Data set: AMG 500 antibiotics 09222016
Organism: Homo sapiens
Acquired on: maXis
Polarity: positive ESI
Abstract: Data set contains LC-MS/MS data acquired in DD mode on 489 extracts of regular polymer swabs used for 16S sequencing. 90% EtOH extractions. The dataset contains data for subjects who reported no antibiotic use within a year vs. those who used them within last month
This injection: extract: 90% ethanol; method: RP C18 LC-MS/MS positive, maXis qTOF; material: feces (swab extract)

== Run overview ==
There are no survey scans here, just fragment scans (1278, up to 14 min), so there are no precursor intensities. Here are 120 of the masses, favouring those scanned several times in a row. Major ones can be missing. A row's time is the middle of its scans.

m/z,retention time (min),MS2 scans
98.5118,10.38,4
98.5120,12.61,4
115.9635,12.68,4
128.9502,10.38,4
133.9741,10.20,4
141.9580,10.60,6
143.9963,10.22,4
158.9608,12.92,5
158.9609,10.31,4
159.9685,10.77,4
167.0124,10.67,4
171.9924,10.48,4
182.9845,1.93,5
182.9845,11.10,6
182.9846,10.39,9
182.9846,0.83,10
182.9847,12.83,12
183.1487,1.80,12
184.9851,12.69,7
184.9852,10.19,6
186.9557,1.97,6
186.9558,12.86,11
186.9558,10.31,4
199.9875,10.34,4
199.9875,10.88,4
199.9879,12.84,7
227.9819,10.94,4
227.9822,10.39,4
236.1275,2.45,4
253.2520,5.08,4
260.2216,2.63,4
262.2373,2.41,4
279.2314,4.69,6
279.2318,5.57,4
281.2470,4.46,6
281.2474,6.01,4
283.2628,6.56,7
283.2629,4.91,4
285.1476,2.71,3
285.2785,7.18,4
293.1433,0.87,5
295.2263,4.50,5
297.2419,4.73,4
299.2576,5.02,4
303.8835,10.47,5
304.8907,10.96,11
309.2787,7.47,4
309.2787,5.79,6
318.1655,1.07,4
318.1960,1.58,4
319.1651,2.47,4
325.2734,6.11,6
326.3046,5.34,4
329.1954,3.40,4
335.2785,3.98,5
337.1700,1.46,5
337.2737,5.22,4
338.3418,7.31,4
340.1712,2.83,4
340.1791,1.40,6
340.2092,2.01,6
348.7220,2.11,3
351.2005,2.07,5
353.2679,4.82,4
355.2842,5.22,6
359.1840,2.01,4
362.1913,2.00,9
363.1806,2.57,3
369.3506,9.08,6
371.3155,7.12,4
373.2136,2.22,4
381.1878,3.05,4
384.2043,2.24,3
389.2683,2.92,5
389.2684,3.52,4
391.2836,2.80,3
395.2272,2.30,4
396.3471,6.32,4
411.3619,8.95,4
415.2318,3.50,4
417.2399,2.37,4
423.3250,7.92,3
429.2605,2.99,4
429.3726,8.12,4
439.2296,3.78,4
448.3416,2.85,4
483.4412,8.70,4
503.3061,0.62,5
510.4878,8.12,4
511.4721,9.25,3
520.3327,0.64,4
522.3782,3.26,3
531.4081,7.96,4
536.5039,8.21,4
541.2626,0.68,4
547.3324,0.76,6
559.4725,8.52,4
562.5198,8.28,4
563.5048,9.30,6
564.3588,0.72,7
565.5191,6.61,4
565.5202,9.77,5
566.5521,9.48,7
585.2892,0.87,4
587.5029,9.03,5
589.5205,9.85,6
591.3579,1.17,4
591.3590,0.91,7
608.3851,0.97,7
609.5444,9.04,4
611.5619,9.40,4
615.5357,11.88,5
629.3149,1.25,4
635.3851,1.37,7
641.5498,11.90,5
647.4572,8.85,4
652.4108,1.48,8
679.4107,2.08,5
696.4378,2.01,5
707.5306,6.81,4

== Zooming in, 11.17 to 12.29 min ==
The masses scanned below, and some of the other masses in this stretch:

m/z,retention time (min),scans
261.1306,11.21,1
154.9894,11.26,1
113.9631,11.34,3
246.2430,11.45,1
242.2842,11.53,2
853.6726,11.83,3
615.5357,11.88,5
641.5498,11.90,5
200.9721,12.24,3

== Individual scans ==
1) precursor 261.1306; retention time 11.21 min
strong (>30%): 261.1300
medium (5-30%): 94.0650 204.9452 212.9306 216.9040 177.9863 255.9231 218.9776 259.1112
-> Ion formula probably C10H22NaO6+. Another ion of the same compound would help confirm this.

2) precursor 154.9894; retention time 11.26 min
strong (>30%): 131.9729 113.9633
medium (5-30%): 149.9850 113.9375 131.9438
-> Reads as inorganic or metal-containing ion.

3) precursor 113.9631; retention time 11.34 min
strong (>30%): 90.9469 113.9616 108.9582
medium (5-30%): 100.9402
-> Likely iron adduct ion: FeC2H4NO+. This scan alone may not settle the call.

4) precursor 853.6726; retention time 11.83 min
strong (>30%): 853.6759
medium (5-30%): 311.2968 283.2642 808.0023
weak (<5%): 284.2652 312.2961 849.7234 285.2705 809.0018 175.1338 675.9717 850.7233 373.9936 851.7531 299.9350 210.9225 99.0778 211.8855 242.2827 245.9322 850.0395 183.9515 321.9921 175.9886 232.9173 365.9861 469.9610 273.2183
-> Ion formula probably C48H94NaO10+. Another ion of the same compound would help confirm this.

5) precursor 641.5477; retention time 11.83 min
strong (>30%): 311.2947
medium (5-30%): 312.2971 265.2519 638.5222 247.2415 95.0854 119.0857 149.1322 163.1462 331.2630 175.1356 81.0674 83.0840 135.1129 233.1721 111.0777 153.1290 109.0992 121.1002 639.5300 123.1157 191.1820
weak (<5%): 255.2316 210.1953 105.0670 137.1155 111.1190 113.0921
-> Ion formula probably C42H73O4+.
Peak assignments:
  331.2630: C22H35O2+
  311.2947: C20H39O2+
  265.2519: C18H33O+
  255.2316: C16H31O2+
  247.2415: C18H31+
  149.1322: C11H17+
  123.1157: C9H15+
  121.1002: C9H13+
  119.0857: C9H11+
  95.0854: C7H11+

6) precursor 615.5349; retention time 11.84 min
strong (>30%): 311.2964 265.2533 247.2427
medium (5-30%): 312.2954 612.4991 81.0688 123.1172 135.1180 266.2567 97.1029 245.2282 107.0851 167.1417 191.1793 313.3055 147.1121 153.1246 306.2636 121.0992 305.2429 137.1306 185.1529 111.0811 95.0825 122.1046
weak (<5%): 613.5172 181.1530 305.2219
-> Ion formula probably C40H71O4+.

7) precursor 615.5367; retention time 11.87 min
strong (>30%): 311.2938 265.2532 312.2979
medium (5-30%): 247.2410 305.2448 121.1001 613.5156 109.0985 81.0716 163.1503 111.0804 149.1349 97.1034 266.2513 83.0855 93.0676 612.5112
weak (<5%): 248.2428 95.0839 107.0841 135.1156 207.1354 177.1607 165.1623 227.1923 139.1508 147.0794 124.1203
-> Small ions: 121.1001 C9H13+, 111.0804 C7H11O+, 83.0855 C6H11+.

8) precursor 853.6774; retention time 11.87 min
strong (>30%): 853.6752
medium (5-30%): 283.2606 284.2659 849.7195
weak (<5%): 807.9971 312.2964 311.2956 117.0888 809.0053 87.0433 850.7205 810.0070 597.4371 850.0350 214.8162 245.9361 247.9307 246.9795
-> Ion formula probably C48H94NaO10+. Another ion of the same compound would help confirm this.

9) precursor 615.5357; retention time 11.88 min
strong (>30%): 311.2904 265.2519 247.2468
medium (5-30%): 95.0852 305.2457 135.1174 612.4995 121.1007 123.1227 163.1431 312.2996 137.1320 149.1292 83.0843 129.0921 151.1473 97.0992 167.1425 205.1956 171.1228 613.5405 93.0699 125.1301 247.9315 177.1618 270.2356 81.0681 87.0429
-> Small ions: 171.1228 C7H15N4O+, 167.1425 C11H19O+, 163.1431 C7H19N2O2+, 151.1473 C11H19+, 137.1320 C10H17+, 121.1007 C9H13+, 95.0852 C7H11+, 93.0699 C7H9+.

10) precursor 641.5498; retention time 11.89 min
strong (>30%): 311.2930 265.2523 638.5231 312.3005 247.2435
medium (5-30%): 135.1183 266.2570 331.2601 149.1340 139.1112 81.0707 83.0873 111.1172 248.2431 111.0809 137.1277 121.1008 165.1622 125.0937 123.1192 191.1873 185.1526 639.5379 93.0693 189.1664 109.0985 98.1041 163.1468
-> Small ions: 163.1468 C12H19+, 139.1112 C9H15O+, 121.1008 C9H13+, 111.1172 C8H15+, 93.0693 C7H9+.

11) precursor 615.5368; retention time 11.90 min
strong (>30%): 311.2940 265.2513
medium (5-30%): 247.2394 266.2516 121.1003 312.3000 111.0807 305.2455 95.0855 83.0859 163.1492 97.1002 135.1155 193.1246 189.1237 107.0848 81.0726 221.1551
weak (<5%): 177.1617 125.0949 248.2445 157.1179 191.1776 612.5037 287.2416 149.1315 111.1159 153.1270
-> Candidate ion formulas, none certain: C40H71O4+ 0.17. Small ions: 121.1003 C9H13+, 111.0807 C7H11O+, 107.0848 C8H11+, 97.1002 C7H13+, 95.0855 C7H11+, 83.0859 C6H11+.

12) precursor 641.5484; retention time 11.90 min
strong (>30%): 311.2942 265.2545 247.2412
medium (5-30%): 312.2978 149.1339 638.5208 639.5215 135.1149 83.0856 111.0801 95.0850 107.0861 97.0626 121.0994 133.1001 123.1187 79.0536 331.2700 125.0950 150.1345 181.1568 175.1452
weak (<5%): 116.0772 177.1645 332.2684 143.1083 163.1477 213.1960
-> Small ions: 133.1001 C10H13+, 111.0801 C7H11O+, 95.0850 C7H11+, 83.0856 C6H11+, 79.0536 C6H7+.

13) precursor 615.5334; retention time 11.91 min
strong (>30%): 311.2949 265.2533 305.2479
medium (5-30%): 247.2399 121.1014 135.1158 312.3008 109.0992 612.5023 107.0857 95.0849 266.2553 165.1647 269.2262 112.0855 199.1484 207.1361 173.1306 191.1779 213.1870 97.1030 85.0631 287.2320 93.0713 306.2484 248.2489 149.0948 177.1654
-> Ion formula probably C38H72NaO4+. Another ion of the same compound would help confirm this.

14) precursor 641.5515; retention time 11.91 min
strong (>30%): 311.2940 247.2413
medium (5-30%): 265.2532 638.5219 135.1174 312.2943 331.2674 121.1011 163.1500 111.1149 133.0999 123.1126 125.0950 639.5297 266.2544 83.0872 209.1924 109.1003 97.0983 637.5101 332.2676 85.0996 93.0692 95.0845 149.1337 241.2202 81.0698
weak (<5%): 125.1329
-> Candidate ion formulas, none certain: C42H73O4+ 0.20. Small ions: 133.0999 C10H13+, 121.1011 C9H13+, 109.1003 C8H13+, 95.0845 C7H11+, 93.0692 C7H9+, 81.0698 C6H9+.

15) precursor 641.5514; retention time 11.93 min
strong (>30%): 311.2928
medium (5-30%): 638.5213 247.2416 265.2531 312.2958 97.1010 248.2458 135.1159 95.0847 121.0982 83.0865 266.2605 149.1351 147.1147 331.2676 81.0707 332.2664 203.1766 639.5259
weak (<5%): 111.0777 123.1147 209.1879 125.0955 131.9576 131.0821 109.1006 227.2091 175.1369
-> Small ions: 135.1159 C10H15+, 97.1010 C7H13+, 95.0847 C7H11+.

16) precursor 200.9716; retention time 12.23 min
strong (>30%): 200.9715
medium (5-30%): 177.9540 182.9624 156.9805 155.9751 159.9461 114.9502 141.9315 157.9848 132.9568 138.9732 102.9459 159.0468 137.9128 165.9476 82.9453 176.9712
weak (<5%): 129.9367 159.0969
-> Reads as inorganic or metal-containing ion.

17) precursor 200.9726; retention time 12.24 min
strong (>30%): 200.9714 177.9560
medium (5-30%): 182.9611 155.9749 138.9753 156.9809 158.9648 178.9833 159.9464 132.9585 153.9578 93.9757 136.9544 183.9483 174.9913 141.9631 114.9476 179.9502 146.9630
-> Reads as inorganic or metal-containing ion.

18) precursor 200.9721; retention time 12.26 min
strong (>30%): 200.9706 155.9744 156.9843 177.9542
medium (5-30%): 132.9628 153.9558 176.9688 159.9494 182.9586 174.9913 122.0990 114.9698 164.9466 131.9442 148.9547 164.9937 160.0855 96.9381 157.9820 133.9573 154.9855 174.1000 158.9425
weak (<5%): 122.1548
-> Reads as inorganic or metal-containing ion.

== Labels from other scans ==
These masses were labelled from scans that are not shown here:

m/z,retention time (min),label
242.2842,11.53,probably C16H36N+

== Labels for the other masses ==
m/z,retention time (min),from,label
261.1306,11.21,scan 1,tentatively C10H22NaO6+
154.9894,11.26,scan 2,probably an inorganic or metal-containing ion
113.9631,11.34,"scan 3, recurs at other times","probably an iron adduct ion (perhaps background, or a peak's tail)"
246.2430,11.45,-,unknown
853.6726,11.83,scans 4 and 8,tentatively C48H94NaO10+
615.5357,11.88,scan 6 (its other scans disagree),tentatively C40H71O4+
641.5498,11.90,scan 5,tentatively C42H73O4+
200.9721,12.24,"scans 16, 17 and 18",probably an inorganic or metal-containing ion